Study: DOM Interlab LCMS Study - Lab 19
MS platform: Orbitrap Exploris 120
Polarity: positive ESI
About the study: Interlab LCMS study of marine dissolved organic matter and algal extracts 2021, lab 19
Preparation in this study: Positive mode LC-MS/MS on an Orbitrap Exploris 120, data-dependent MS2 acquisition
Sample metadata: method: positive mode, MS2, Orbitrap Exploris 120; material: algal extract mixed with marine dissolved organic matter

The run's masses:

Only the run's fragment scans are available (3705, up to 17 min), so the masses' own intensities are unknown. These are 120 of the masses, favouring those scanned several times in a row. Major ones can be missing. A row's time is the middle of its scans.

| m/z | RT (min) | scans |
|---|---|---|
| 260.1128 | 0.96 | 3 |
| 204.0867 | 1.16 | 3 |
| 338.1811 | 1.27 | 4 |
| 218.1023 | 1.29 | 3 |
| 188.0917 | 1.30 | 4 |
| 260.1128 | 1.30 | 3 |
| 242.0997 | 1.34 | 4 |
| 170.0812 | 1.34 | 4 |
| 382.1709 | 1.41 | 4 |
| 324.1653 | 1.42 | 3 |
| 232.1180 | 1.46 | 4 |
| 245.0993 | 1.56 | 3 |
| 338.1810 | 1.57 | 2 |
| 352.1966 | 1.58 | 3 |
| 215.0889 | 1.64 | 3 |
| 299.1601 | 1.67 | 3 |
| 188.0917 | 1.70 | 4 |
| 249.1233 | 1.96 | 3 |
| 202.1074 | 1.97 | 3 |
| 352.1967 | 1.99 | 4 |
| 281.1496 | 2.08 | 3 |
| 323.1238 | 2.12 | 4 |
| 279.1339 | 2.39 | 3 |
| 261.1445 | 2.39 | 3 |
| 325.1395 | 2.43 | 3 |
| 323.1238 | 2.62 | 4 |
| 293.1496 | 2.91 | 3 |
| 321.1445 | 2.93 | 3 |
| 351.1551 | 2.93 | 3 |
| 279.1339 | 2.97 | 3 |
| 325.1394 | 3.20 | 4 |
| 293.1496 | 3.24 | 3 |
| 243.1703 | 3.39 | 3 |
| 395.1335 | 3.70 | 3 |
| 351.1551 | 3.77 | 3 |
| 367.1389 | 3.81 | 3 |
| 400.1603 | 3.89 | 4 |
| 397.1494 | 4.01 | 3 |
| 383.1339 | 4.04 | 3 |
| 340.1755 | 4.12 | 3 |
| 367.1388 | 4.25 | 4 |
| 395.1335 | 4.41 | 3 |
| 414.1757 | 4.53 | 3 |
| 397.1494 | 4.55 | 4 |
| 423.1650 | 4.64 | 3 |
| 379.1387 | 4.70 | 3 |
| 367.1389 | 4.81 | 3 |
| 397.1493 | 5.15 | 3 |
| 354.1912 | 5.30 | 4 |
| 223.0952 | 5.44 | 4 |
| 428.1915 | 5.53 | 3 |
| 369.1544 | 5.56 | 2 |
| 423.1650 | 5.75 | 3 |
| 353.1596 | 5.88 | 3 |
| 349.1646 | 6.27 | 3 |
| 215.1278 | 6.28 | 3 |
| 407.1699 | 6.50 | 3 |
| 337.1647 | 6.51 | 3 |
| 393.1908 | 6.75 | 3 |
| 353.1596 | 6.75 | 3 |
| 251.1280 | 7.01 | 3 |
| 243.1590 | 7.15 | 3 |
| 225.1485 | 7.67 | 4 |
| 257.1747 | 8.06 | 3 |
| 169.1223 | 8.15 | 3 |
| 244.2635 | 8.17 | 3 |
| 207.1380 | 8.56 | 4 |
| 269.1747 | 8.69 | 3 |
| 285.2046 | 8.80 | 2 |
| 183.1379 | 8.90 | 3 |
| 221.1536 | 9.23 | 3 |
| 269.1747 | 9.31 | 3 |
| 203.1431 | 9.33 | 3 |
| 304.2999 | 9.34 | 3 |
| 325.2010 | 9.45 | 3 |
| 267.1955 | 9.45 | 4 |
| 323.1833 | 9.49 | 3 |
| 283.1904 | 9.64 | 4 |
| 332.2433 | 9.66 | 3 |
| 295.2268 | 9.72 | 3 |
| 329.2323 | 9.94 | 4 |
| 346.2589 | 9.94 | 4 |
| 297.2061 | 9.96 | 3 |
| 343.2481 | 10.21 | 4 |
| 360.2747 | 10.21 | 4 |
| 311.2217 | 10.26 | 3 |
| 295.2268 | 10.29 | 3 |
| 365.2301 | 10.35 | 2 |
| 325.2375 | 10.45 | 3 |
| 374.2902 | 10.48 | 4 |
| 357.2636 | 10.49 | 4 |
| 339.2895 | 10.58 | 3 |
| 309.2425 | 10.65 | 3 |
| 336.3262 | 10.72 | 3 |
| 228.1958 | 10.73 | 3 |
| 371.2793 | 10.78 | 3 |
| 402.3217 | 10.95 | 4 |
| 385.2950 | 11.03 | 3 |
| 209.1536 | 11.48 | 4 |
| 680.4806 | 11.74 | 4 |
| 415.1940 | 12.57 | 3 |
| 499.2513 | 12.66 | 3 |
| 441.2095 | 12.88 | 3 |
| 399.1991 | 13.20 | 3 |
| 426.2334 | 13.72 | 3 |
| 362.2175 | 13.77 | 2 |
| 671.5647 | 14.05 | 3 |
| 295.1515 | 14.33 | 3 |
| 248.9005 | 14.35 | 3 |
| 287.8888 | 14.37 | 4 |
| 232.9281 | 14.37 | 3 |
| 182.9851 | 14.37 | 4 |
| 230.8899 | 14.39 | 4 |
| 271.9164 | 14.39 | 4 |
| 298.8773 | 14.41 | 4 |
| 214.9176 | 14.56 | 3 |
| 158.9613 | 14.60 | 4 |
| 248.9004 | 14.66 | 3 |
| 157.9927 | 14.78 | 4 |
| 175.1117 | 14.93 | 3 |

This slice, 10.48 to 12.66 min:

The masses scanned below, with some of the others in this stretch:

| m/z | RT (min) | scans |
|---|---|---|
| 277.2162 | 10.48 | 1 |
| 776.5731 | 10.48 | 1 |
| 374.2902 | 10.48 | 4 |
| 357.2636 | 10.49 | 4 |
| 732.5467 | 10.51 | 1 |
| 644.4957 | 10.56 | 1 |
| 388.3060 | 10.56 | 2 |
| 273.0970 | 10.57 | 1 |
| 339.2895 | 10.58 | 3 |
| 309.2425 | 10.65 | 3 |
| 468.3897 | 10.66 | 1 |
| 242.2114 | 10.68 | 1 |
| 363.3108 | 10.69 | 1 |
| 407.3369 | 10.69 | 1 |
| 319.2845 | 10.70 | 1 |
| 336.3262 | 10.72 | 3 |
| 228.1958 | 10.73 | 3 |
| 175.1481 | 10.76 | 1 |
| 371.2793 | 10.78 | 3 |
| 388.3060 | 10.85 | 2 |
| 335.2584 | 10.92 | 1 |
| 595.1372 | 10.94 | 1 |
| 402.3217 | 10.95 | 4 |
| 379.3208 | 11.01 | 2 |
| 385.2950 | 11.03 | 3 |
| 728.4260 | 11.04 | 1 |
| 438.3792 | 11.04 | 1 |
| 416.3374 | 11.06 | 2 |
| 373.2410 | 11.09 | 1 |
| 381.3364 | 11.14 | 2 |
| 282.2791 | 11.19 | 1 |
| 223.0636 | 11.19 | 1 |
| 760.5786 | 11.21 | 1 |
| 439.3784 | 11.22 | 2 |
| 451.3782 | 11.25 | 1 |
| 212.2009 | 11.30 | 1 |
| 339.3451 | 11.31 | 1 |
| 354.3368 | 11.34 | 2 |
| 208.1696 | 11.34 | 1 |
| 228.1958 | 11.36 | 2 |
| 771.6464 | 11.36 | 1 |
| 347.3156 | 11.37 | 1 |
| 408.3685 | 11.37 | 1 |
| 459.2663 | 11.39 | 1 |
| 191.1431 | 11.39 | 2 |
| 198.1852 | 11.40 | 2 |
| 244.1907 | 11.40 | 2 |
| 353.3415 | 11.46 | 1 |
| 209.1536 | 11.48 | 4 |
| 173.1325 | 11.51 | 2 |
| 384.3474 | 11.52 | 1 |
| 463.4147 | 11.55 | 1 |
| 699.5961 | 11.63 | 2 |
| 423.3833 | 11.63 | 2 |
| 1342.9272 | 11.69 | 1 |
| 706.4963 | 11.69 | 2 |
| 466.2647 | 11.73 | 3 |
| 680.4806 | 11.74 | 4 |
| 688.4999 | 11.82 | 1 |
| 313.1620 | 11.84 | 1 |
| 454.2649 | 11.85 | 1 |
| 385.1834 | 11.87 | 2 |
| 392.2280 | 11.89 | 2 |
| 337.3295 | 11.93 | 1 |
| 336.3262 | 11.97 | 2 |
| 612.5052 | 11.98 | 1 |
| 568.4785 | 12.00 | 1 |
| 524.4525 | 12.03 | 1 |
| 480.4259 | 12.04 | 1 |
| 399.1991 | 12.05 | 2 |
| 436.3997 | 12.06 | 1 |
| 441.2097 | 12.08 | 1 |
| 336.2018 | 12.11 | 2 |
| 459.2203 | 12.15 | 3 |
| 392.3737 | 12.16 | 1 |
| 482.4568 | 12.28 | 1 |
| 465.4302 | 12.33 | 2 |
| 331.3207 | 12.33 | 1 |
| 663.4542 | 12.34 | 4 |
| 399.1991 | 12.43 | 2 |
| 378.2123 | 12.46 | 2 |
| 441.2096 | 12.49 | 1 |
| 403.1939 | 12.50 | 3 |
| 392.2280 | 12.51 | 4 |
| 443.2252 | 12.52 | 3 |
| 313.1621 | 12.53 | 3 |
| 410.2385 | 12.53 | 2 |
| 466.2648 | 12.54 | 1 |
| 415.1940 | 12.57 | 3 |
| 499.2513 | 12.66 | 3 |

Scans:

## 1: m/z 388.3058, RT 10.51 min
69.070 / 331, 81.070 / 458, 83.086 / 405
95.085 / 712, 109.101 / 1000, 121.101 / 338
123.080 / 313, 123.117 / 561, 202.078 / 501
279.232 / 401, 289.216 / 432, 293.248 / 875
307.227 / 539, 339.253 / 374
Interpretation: Likely formula C21H38O5 ([M+NH4]+, ion C21H42NO5+). A better scan would help confirm this.
Assigned peaks:
69.070 = C5H9+
81.070 = C6H9+
83.086 = C6H11+
95.085 = C7H11+
109.101 = C8H13+
123.117 = C9H15+
279.232 = C18H31O2+
289.216 = C19H29O2+
293.248 = C19H33O2+
307.227 = C19H31O3+
339.253 = C20H35O4+

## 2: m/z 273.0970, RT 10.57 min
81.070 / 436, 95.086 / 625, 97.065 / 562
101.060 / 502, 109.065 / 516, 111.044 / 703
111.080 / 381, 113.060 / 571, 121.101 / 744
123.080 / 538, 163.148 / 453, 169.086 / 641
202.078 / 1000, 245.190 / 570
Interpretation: Ion formula probably C12H17O7+.
Assigned peaks:
81.070 = C6H9+
95.086 = C7H11+
97.065 = C6H9O+
101.060 = C5H9O2+
109.065 = C7H9O+
111.044 = C6H7O2+
111.080 = C7H11O+
113.060 = C6H9O2+
169.086 = C9H13O3+

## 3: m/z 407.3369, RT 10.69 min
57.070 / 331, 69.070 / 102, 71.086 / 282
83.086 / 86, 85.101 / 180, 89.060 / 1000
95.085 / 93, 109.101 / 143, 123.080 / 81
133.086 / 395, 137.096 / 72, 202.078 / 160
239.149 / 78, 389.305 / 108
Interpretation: [M+H]+ of C22H46O6; probably Laureth-5, CCCCCCCCCCCCOCCOCCOCCOCCOCCO or a near isomer. Class: Organooxygen compounds.
Assigned peaks:
57.070 = C4H9+
69.070 = C5H9+
71.086 = C5H11+
83.086 = C6H11+
85.101 = C6H13+
95.085 = C7H11+
109.101 = C8H13+
137.096 = C9H13O+
239.149 = C10H23O6+

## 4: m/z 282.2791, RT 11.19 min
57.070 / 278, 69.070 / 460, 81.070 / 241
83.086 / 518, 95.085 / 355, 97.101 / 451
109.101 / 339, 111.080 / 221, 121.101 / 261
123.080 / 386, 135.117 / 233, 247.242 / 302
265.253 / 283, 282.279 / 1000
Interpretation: Likely formula C18H35NO ([M+H]+, ion C18H36NO+). Class: Fatty Acyls.
Assigned peaks:
57.070 = C4H9+
69.070 = C5H9+
81.070 = C6H9+
83.086 = C6H11+
95.085 = C7H11+
97.101 = C7H13+
109.101 = C8H13+
111.080 = C7H11O+
135.117 = C10H15+
247.242 = C18H31+ (H2O + NH3 lost)
265.253 = C18H33O+ (NH3 lost)
282.279 = precursor

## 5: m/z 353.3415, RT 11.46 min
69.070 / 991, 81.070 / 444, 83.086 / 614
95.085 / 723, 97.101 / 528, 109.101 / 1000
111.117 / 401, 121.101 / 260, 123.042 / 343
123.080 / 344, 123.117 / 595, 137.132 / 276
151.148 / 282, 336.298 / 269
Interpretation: Likely formula C23H44O2 ([M+H]+, ion C23H45O2+).
Assigned peaks:
69.070 = C5H9+
81.070 = C6H9+
83.086 = C6H11+
95.085 = C7H11+
97.101 = C7H13+
109.101 = C8H13+
111.117 = C8H15+
123.117 = C9H15+
137.132 = C10H17+
151.148 = C11H19+

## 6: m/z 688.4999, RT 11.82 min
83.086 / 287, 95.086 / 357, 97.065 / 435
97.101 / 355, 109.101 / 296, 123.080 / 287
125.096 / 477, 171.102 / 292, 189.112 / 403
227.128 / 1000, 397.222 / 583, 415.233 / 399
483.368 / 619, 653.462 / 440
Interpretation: Ion formula probably C37H70NO10+.
Assigned peaks:
83.086 = C6H11+
95.086 = C7H11+
97.065 = C6H9O+
97.101 = C7H13+
109.101 = C8H13+
125.096 = C8H13O+
171.102 = C9H15O3+
189.112 = C9H17O4+
227.128 = C12H19O4+
415.233 = C21H35O8+
483.368 = C28H51O6+
653.462 = C37H65O9+ (H2O + NH3 lost)

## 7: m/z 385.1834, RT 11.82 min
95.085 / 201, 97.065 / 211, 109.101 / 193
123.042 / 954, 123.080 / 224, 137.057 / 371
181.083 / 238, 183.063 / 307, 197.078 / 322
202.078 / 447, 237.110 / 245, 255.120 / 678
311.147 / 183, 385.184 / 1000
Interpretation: Ion formula probably C17H30NaO8+.
Assigned peaks:
95.085 = C7H11+
97.065 = C6H9O+
109.101 = C8H13+
123.042 = C5H8NaO2+
137.057 = C6H10NaO2+
181.083 = C8H14NaO3+
183.063 = C7H12NaO4+
197.078 = C8H14NaO4+
237.110 = C11H18NaO4+
255.120 = C11H20NaO5+
311.147 = C14H24NaO6+ (C3H6O2 lost)
385.184 = precursor

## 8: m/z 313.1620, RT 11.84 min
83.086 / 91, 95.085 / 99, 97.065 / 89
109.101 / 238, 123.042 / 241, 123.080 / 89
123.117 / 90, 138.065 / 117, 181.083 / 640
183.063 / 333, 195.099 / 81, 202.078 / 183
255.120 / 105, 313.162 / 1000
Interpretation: Likely formula C14H26O6 ([M+Na]+, ion C14H26NaO6+).
Assigned peaks:
83.086 = C6H11+
95.085 = C7H11+
97.065 = C6H9O+
109.101 = C8H13+
123.042 = C5H8NaO2+
123.117 = C9H15+
181.083 = C8H14NaO3+
183.063 = C7H12NaO4+
195.099 = C9H16NaO3+
255.120 = C11H20NaO5+ (C3H6O lost)
313.162 = precursor

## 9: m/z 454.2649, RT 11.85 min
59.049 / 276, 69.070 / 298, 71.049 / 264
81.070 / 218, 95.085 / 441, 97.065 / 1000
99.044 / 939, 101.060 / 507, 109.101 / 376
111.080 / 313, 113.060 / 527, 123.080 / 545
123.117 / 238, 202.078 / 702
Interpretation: Likely formula C20H36O10 ([M+NH4]+, ion C20H40NO10+).
Assigned peaks:
59.049 = C3H7O+
69.070 = C5H9+
71.049 = C4H7O+
81.070 = C6H9+
95.085 = C7H11+
97.065 = C6H9O+
99.044 = C5H7O2+
101.060 = C5H9O2+
109.101 = C8H13+
111.080 = C7H11O+
113.060 = C6H9O2+
123.117 = C9H15+

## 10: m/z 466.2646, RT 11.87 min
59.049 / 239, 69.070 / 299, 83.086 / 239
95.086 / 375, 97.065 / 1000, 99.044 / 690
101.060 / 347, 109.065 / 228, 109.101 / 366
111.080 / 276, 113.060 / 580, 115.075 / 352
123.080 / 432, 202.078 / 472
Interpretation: Likely formula C21H36O10 ([M+NH4]+, ion C21H40NO10+).
Assigned peaks:
59.049 = C3H7O+
69.070 = C5H9+
83.086 = C6H11+
95.086 = C7H11+
97.065 = C6H9O+
99.044 = C5H7O2+
101.060 = C5H9O2+
109.065 = C7H9O+
109.101 = C8H13+
111.080 = C7H11O+
113.060 = C6H9O2+
115.075 = C6H11O2+

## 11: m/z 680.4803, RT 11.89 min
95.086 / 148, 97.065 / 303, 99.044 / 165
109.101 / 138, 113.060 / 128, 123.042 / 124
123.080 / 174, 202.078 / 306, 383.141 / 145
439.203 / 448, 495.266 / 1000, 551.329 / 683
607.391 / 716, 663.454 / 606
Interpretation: Ion formula probably C42H67NO4P+.
Assigned peaks:
95.086 = C7H11+
97.065 = C6H9O+
109.101 = C8H13+
383.141 = C22H24O4P+
439.203 = C26H32O4P+
495.266 = C30H40O4P+
551.329 = C34H48O4P+
607.391 = C38H56O4P+ (C4H11N lost)
663.454 = C42H64O4P+ (NH3 lost)

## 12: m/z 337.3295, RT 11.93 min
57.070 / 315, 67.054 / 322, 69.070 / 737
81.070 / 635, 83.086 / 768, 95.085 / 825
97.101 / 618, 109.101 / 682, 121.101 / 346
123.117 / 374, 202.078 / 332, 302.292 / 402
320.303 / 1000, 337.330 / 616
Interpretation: Ion formula probably C22H42NO+. What was isolated is the M+1 isotope of that ion.

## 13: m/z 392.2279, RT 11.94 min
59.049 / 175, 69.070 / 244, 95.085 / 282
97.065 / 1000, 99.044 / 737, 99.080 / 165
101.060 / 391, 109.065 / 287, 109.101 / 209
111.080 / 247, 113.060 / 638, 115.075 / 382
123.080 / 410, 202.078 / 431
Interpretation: Likely formula C18H30O8 ([M+NH4]+, ion C18H34NO8+).
Assigned peaks:
59.049 = C3H7O+
69.070 = C5H9+
95.085 = C7H11+
97.065 = C6H9O+
99.044 = C5H7O2+
99.080 = C6H11O+
101.060 = C5H9O2+
109.065 = C7H9O+
109.101 = C8H13+
111.080 = C7H11O+
113.060 = C6H9O2+
115.075 = C6H11O2+

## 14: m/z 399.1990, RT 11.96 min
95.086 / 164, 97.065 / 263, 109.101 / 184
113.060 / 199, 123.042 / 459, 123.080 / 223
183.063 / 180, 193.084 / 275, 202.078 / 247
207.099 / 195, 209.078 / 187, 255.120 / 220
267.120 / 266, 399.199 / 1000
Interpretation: Likely formula C18H32O8 ([M+Na]+, ion C18H32NaO8+).
Assigned peaks:
95.086 = C7H11+
97.065 = C6H9O+
109.101 = C8H13+
113.060 = C6H9O2+
123.042 = C5H8NaO2+
183.063 = C7H12NaO4+
193.084 = C9H14NaO3+
207.099 = C10H16NaO3+
209.078 = C9H14NaO4+
255.120 = C11H20NaO5+
267.120 = C12H20NaO5+
399.199 = precursor

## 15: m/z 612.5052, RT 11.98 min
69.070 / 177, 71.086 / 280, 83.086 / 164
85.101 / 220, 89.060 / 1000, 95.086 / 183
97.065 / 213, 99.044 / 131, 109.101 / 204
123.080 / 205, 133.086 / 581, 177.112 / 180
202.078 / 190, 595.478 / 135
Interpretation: Tentatively CCCCCCCCCCCCCCCCOCCOCCOCCOCCOCCOCCOCCOCCO or a related isomer (C32H66O9, [M+NH4]+).
Ranked candidates for C32H66O9 [M+NH4]+:
CCCCCCCCCCCCCCCCOCCOCCOCCOCCOCCOCCOCCOCCO, p=17%
other, p=83%
Assigned peaks:
69.070 = C5H9+
71.086 = C5H11+
83.086 = C6H11+
85.101 = C6H13+
95.086 = C7H11+
97.065 = C6H9O+
99.044 = C5H7O2+
109.101 = C8H13+
595.478 = C32H67O9+ (NH3 lost)

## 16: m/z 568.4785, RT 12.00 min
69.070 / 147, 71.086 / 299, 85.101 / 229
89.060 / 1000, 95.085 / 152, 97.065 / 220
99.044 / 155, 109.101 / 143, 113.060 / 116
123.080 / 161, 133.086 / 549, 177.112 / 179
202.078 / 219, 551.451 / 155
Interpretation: Likely formula C30H62O8 ([M+NH4]+, ion C30H66NO8+).
Ranked candidates for C30H62O8 [M+NH4]+:
CCCCCCCCCCCCCCCCOCCOCCOCCOCCOCCOCCOCCO, p=45%
CCCCCCCCOCCOCCOCCOCCOCCOCCOCCOCCCCCCCC, p=6%
CCCCCCCCCCCCOCCOCCOCCOCCOCCOCCOCCCCCCO, p=3%
other, p=46%
Assigned peaks:
69.070 = C5H9+
71.086 = C5H11+
85.101 = C6H13+
95.085 = C7H11+
97.065 = C6H9O+
99.044 = C5H7O2+
109.101 = C8H13+
113.060 = C6H9O2+
551.451 = C30H63O8+ (NH3 lost)

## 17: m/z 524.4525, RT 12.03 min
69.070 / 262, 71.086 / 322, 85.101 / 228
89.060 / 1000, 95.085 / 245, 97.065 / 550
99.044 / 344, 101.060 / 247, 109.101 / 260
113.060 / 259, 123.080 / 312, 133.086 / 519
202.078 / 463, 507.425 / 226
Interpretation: Tentatively CCCCCCCCCCCCCCCCOCCOCCOCCOCCOCCOCCO or a related isomer (C28H58O7, [M+NH4]+).
Ranked candidates for C28H58O7 [M+NH4]+:
CCCCCCCCCCCCCCCCOCCOCCOCCOCCOCCOCCO, p=30%
other, p=70%
Assigned peaks:
69.070 = C5H9+
71.086 = C5H11+
85.101 = C6H13+
95.085 = C7H11+
97.065 = C6H9O+
99.044 = C5H7O2+
101.060 = C5H9O2+
109.101 = C8H13+
113.060 = C6H9O2+
507.425 = C28H59O7+ (NH3 lost)

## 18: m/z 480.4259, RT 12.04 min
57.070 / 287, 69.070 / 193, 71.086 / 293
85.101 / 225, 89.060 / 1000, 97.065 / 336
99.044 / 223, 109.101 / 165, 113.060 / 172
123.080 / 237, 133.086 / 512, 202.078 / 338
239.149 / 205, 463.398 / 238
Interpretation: Tentatively 2-[2-[2-[2-(2-hexadecoxyethoxy)ethoxy]ethoxy]ethoxy]ethanol, CCCCCCCCCCCCCCCCOCCOCCOCCOCCOCCO or a related isomer (C26H54O6, [M+NH4]+).
Ranked candidates for C26H54O6 [M+NH4]+:
2-[2-[2-[2-(2-hexadecoxyethoxy)ethoxy]ethoxy]ethoxy]ethanol, CCCCCCCCCCCCCCCCOCCOCCOCCOCCOCCO, p=41%
other, p=59%
Assigned peaks:
57.070 = C4H9+
69.070 = C5H9+
71.086 = C5H11+
85.101 = C6H13+
97.065 = C6H9O+
99.044 = C5H7O2+
109.101 = C8H13+
113.060 = C6H9O2+
239.149 = C10H23O6+
463.398 = C26H55O6+ (NH3 lost)

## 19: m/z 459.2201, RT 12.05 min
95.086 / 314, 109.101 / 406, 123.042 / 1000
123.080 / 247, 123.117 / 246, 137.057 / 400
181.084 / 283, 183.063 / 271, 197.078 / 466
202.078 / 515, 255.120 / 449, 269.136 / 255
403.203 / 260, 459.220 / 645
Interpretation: Likely formula C20H36O10 ([M+Na]+, ion C20H36NaO10+).
Assigned peaks:
95.086 = C7H11+
109.101 = C8H13+
123.042 = C5H8NaO2+
123.117 = C9H15+
137.057 = C6H10NaO2+
181.084 = C8H14NaO3+
183.063 = C7H12NaO4+
197.078 = C8H14NaO4+
255.120 = C11H20NaO5+
269.136 = C12H22NaO5+
459.220 = precursor

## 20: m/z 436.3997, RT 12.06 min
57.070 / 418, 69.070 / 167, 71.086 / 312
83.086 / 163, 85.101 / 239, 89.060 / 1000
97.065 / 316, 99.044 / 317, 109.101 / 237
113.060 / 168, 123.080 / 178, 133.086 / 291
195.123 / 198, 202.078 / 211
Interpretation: Tentatively 2-[2-[2-(2-hexadecoxyethoxy)ethoxy]ethoxy]ethanol, CCCCCCCCCCCCCCCCOCCOCCOCCOCCO or a related isomer (C24H50O5, [M+NH4]+). A better scan would help confirm this.
Ranked candidates for C24H50O5 [M+NH4]+:
2-[2-[2-(2-hexadecoxyethoxy)ethoxy]ethoxy]ethanol, CCCCCCCCCCCCCCCCOCCOCCOCCOCCO, p=38%
other, p=62%
Assigned peaks:
57.070 = C4H9+
69.070 = C5H9+
71.086 = C5H11+
83.086 = C6H11+
85.101 = C6H13+
97.065 = C6H9O+
99.044 = C5H7O2+
109.101 = C8H13+
113.060 = C6H9O2+
195.123 = C8H19O5+

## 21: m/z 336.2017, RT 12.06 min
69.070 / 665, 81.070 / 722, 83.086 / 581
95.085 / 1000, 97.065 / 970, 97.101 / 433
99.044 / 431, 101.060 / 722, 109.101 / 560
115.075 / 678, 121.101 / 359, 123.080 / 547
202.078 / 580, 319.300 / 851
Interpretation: Likely formula C15H26O7 ([M+NH4]+, ion C15H30NO7+).
Assigned peaks:
69.070 = C5H9+
81.070 = C6H9+
83.086 = C6H11+
95.085 = C7H11+
97.065 = C6H9O+
97.101 = C7H13+
99.044 = C5H7O2+
101.060 = C5H9O2+
109.101 = C8H13+
115.075 = C6H11O2+

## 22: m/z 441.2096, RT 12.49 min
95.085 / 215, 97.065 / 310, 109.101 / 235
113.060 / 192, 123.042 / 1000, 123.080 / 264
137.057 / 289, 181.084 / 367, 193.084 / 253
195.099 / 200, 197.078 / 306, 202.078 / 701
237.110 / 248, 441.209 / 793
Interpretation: Likely formula C20H34O9 ([M+Na]+, ion C20H34NaO9+).
Assigned peaks:
95.085 = C7H11+
97.065 = C6H9O+
109.101 = C8H13+
113.060 = C6H9O2+
123.042 = C5H8NaO2+
137.057 = C6H10NaO2+
181.084 = C8H14NaO3+
193.084 = C9H14NaO3+
195.099 = C9H16NaO3+
197.078 = C8H14NaO4+
237.110 = C11H18NaO4+
441.209 = precursor

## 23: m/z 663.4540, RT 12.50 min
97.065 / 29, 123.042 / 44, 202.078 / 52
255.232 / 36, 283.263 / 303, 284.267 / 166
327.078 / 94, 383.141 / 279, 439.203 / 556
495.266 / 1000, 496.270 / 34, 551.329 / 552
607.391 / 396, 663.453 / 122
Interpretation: [M+H]+ of C42H63O4P, probably Tris(2,4-di-tert-butylphenyl)phosphate, CC(C)(C)c1ccc(OP(=O)(Oc2ccc(C(C)(C)C)cc2C(C)(C)C)Oc2ccc(C(C)(C)C)cc2C(C)(C)C)c(C(C)(C)C)c1.
Ranked candidates for C42H63O4P [M+H]+:
Tris(2,4-di-tert-butylphenyl)phosphate, CC(C)(C)c1ccc(OP(=O)(Oc2ccc(C(C)(C)C)cc2C(C)(C)C)Oc2ccc(C(C)(C)C)cc2C(C)(C)C)c(C(C)(C)C)c1, p=80%
other, p=20%
Assigned peaks:
327.078 = C18H16O4P+
383.141 = C22H24O4P+
439.203 = C26H32O4P+
495.266 = C30H40O4P+
551.329 = C34H48O4P+
607.391 = C38H56O4P+ (C4H8 lost)
663.453 = precursor

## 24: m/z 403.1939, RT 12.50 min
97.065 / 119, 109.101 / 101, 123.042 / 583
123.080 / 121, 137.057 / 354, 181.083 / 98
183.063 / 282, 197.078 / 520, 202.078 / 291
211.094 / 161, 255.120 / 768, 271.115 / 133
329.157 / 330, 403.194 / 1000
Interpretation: Ion formula probably C17H32NaO9+.
Assigned peaks:
97.065 = C6H9O+
109.101 = C8H13+
123.042 = C5H8NaO2+
137.057 = C6H10NaO2+
181.083 = C8H14NaO3+
183.063 = C7H12NaO4+
197.078 = C8H14NaO4+
211.094 = C9H16NaO4+
255.120 = C11H20NaO5+
271.115 = C11H20NaO6+
329.157 = C14H26NaO7+ (C3H6O2 lost)
403.194 = precursor

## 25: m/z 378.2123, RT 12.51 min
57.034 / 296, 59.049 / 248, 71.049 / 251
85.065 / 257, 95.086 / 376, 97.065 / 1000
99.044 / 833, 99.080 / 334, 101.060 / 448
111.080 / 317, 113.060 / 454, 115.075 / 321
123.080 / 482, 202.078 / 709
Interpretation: Likely formula C17H28O8 ([M+NH4]+, ion C17H32NO8+).
Ranked candidates for C17H28O8 [M+NH4]+:
C(OCC(COCC1CO1)(COCC1CO1)COCC1CO1)C1CO1, p=13%
other, p=87%
Assigned peaks:
57.034 = C3H5O+
59.049 = C3H7O+
71.049 = C4H7O+
85.065 = C5H9O+
95.086 = C7H11+
97.065 = C6H9O+
99.044 = C5H7O2+
99.080 = C6H11O+
101.060 = C5H9O2+
111.080 = C7H11O+
113.060 = C6H9O2+
115.075 = C6H11O2+

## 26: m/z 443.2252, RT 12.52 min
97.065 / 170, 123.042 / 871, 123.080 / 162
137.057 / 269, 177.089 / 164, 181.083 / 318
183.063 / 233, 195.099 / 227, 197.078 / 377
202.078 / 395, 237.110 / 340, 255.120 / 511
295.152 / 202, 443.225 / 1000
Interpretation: Likely formula C20H36O9 ([M+Na]+, ion C20H36NaO9+).
Assigned peaks:
97.065 = C6H9O+
123.042 = C5H8NaO2+
137.057 = C6H10NaO2+
177.089 = C9H14NaO2+
181.083 = C8H14NaO3+
183.063 = C7H12NaO4+
195.099 = C9H16NaO3+
197.078 = C8H14NaO4+
237.110 = C11H18NaO4+
255.120 = C11H20NaO5+
295.152 = C14H24NaO5+
443.225 = precursor

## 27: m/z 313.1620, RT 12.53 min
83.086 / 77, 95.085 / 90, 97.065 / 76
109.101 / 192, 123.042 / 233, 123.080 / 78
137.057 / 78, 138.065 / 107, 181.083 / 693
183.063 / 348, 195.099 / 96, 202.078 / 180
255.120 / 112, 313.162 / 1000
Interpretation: Likely formula C14H26O6 ([M+Na]+, ion C14H26NaO6+).
Assigned peaks:
83.086 = C6H11+
95.085 = C7H11+
97.065 = C6H9O+
109.101 = C8H13+
123.042 = C5H8NaO2+
137.057 = C6H10NaO2+
181.083 = C8H14NaO3+
183.063 = C7H12NaO4+
195.099 = C9H16NaO3+
255.120 = C11H20NaO5+ (C3H6O lost)
313.162 = precursor

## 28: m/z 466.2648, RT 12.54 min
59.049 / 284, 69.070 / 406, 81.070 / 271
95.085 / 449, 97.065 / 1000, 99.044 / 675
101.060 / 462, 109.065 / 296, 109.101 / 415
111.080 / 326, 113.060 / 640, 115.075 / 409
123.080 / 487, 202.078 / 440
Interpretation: Likely formula C21H36O10 ([M+NH4]+, ion C21H40NO10+).
Assigned peaks:
59.049 = C3H7O+
69.070 = C5H9+
81.070 = C6H9+
95.085 = C7H11+
97.065 = C6H9O+
99.044 = C5H7O2+
101.060 = C5H9O2+
109.065 = C7H9O+
109.101 = C8H13+
111.080 = C7H11O+
113.060 = C6H9O2+
115.075 = C6H11O2+

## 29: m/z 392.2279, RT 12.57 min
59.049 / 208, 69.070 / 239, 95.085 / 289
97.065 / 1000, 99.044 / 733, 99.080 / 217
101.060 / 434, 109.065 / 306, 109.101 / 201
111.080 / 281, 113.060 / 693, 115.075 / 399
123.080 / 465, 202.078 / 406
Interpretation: Ion formula probably C18H34NO8+.
Assigned peaks:
59.049 = C3H7O+
69.070 = C5H9+
95.085 = C7H11+
97.065 = C6H9O+
99.044 = C5H7O2+
99.080 = C6H11O+
101.060 = C5H9O2+
109.065 = C7H9O+
109.101 = C8H13+
111.080 = C7H11O+
113.060 = C6H9O2+
115.075 = C6H11O2+

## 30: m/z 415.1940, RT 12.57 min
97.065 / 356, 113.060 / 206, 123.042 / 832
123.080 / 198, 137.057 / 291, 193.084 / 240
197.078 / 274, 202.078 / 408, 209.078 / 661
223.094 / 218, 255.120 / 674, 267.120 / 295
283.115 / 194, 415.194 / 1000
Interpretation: Likely formula C18H32O9 ([M+Na]+, ion C18H32NaO9+).
Assigned peaks:
97.065 = C6H9O+
113.060 = C6H9O2+
123.042 = C5H8NaO2+
137.057 = C6H10NaO2+
193.084 = C9H14NaO3+
197.078 = C8H14NaO4+
209.078 = C9H14NaO4+
223.094 = C10H16NaO4+
255.120 = C11H20NaO5+
267.120 = C12H20NaO5+
283.115 = C12H20NaO6+
415.194 = precursor

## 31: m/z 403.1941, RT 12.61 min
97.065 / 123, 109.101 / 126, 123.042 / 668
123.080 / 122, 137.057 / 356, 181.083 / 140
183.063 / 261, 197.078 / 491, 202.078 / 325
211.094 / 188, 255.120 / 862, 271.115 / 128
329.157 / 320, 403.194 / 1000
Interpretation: Ion formula probably C17H32NaO9+.
Assigned peaks:
97.065 = C6H9O+
109.101 = C8H13+
123.042 = C5H8NaO2+
137.057 = C6H10NaO2+
181.083 = C8H14NaO3+
183.063 = C7H12NaO4+
197.078 = C8H14NaO4+
211.094 = C9H16NaO4+
255.120 = C11H20NaO5+
271.115 = C11H20NaO6+
329.157 = C14H26NaO7+ (C3H6O2 lost)
403.194 = precursor

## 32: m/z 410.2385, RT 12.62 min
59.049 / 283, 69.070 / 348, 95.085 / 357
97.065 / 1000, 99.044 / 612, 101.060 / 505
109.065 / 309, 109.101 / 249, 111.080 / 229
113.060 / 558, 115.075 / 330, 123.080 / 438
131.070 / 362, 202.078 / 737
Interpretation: Likely formula C18H32O9 ([M+NH4]+, ion C18H36NO9+).
Assigned peaks:
59.049 = C3H7O+
69.070 = C5H9+
95.085 = C7H11+
97.065 = C6H9O+
99.044 = C5H7O2+
101.060 = C5H9O2+
109.065 = C7H9O+
109.101 = C8H13+
111.080 = C7H11O+
113.060 = C6H9O2+
115.075 = C6H11O2+
131.070 = C6H11O3+

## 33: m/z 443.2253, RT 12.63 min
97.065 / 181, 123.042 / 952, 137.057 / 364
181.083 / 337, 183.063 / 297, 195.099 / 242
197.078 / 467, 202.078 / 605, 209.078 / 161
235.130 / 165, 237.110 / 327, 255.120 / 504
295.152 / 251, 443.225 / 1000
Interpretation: Likely formula C20H36O9 ([M+Na]+, ion C20H36NaO9+).
Assigned peaks:
97.065 = C6H9O+
123.042 = C5H8NaO2+
137.057 = C6H10NaO2+
181.083 = C8H14NaO3+
183.063 = C7H12NaO4+
195.099 = C9H16NaO3+
197.078 = C8H14NaO4+
209.078 = C9H14NaO4+
235.130 = C12H20NaO3+
237.110 = C11H18NaO4+
255.120 = C11H20NaO5+
295.152 = C14H24NaO5+
443.225 = precursor

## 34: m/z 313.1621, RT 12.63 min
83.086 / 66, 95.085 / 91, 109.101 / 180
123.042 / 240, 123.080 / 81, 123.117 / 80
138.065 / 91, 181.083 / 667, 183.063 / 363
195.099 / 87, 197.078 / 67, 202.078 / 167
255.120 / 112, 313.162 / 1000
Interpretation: Likely formula C14H26O6 ([M+Na]+, ion C14H26NaO6+).
Assigned peaks:
83.086 = C6H11+
95.085 = C7H11+
109.101 = C8H13+
123.042 = C5H8NaO2+
123.117 = C9H15+
181.083 = C8H14NaO3+
183.063 = C7H12NaO4+
195.099 = C9H16NaO3+
197.078 = C8H14NaO4+
255.120 = C11H20NaO5+ (C3H6O lost)
313.162 = precursor

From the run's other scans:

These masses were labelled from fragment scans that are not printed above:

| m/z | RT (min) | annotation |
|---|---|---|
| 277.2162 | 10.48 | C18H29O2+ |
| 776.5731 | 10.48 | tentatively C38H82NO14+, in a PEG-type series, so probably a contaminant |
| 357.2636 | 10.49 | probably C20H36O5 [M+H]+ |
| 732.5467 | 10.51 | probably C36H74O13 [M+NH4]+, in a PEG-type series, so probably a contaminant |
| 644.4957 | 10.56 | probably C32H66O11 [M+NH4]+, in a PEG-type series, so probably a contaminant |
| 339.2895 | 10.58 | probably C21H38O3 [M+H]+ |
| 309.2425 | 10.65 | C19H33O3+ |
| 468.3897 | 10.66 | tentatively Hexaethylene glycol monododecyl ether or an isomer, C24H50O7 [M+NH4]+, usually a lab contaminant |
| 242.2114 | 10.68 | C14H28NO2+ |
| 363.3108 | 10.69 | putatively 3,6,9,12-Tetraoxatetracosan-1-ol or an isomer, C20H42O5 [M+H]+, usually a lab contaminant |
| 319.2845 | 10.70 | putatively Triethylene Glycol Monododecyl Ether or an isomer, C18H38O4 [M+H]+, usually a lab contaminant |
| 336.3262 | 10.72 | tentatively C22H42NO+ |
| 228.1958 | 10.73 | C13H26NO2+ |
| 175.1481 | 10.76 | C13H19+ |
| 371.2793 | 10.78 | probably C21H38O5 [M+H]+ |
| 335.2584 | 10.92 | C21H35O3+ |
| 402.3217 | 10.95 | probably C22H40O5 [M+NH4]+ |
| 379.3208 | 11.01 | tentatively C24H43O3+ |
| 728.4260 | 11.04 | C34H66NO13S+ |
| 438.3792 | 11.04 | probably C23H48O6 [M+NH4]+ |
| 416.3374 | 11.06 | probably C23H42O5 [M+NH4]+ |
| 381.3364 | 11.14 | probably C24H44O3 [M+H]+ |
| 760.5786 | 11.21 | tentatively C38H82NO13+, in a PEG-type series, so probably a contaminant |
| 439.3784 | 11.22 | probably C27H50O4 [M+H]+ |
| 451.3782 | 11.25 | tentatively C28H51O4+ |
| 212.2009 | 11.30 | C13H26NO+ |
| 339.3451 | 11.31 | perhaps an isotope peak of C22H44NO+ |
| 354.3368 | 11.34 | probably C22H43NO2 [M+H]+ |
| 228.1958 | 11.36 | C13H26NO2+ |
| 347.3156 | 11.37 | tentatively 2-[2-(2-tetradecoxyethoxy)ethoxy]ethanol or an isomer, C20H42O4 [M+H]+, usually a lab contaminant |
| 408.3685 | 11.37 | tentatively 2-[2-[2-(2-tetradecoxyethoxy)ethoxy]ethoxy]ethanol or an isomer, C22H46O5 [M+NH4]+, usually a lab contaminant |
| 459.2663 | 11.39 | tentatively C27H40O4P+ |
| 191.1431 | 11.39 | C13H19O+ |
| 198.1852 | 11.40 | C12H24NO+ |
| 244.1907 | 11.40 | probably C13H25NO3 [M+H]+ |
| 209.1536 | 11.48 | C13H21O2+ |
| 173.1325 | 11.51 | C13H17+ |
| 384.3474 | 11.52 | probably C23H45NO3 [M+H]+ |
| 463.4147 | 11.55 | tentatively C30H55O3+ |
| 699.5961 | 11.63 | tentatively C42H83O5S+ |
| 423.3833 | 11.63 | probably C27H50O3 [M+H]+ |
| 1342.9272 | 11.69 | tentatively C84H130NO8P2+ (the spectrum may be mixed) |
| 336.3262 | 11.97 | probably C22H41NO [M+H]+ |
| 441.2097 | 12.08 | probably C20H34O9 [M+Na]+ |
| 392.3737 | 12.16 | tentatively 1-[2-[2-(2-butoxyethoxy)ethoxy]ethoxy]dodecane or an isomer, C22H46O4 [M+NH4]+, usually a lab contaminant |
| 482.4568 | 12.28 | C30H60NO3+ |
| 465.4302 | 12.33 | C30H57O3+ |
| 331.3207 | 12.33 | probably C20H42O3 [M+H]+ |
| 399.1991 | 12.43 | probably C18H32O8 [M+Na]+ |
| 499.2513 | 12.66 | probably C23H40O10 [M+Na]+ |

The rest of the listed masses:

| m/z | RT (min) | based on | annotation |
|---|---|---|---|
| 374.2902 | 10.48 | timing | probably [M+NH4]+ of the molecule that gives 357.2636 (C20H36O5) |
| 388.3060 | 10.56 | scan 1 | probably C21H38O5 [M+NH4]+ |
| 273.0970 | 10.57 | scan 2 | tentatively C12H17O7+ |
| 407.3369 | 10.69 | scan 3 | likely Laureth-5 or an isomer, C22H46O6 [M+H]+, usually a lab contaminant |
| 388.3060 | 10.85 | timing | probably [M+NH4]+ of the molecule that gives 371.2793 (C21H38O5) |
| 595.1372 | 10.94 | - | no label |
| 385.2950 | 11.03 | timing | probably [M+H]+ of the molecule that gives 402.3217 (C22H40O5) |
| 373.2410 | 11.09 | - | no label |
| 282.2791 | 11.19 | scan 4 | probably C18H35NO [M+H]+ |
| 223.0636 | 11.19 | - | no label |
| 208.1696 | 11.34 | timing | probably [M+H-2H2O]+ of the molecule that gives 244.1907 (C13H25NO3) |
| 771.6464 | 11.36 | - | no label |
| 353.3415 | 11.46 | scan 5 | probably C23H44O2 [M+H]+ |
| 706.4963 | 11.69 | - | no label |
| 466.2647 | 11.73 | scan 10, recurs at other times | probably C21H36O10 [M+NH4]+ (perhaps background, or a peak's tail) |
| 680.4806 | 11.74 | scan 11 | tentatively C42H67NO4P+ |
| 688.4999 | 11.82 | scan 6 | tentatively C37H70NO10+ |
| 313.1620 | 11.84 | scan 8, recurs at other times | probably C14H26O6 [M+Na]+ (perhaps background, or a peak's tail) |
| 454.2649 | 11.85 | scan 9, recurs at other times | probably C20H36O10 [M+NH4]+ (perhaps background, or a peak's tail) |
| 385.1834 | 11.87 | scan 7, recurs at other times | tentatively C17H30NaO8+ (perhaps background, or a peak's tail) |
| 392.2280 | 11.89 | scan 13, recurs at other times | probably C18H30O8 [M+NH4]+ (perhaps background, or a peak's tail) |
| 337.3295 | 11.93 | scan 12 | perhaps an isotope peak of C22H42NO+ |
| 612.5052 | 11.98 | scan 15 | tentatively CCCCCCCCCCCCCCCCOCCOCCOCCOCCOCCOCCOCCOCCO or an isomer, C32H66O9 [M+NH4]+, usually a lab contaminant |
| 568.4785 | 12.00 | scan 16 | probably C30H62O8 [M+NH4]+, in a PEG-type series, so probably a contaminant |
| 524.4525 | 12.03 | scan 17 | tentatively CCCCCCCCCCCCCCCCOCCOCCOCCOCCOCCOCCO or an isomer, C28H58O7 [M+NH4]+, usually a lab contaminant |
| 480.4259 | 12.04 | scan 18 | tentatively 2-[2-[2-[2-(2-hexadecoxyethoxy)ethoxy]ethoxy]ethoxy]ethanol or an isomer, C26H54O6 [M+NH4]+, usually a lab contaminant |
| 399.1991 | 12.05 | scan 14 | probably C18H32O8 [M+Na]+ |
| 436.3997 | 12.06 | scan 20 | tentatively 2-[2-[2-(2-hexadecoxyethoxy)ethoxy]ethoxy]ethanol or an isomer, C24H50O5 [M+NH4]+, usually a lab contaminant |
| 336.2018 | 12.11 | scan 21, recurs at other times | probably C15H26O7 [M+NH4]+ (perhaps background, or a peak's tail) |
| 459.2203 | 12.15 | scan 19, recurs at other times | probably C20H36O10 [M+Na]+ (perhaps background, or a peak's tail) |
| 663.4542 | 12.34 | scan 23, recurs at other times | likely Tris(2,4-di-tert-butylphenyl)phosphate, C42H63O4P [M+H]+, usually a lab contaminant (perhaps background, or a peak's tail) |
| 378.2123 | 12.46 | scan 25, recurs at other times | probably C17H28O8 [M+NH4]+ (perhaps background, or a peak's tail) |
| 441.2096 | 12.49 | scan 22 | probably C20H34O9 [M+Na]+ |
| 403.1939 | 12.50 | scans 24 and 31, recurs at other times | tentatively C17H32NaO9+ (perhaps background, or a peak's tail) |
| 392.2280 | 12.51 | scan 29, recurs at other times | tentatively C18H34NO8+ (perhaps background, or a peak's tail) |
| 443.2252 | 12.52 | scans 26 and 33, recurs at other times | probably C20H36O9 [M+Na]+ (perhaps background, or a peak's tail) |
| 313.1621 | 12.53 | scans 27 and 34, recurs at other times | probably C14H26O6 [M+Na]+ (perhaps background, or a peak's tail) |
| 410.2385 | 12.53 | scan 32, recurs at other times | probably C18H32O9 [M+NH4]+ (perhaps background, or a peak's tail) |
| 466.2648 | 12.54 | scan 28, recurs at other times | probably C21H36O10 [M+NH4]+ (perhaps background, or a peak's tail) |
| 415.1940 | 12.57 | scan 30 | probably C18H32O9 [M+Na]+ |

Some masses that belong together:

- At 10.49 min, 2 masses probably come from one molecule, C20H36O5: 357.2636 [M+H]+ and 374.2902 [M+NH4]+.
- At 10.78 min, 2 masses probably come from one molecule, C21H38O5: 371.2793 [M+H]+ and 388.3060 [M+NH4]+.
- At 10.95 min, 2 masses probably come from one molecule, C22H40O5: 402.3217 [M+NH4]+ and 385.2950 [M+H]+.
- At 11.40 min, 2 masses probably come from one molecule, C13H25NO3: 244.1907 [M+H]+ and 208.1696 [M+H-2H2O]+.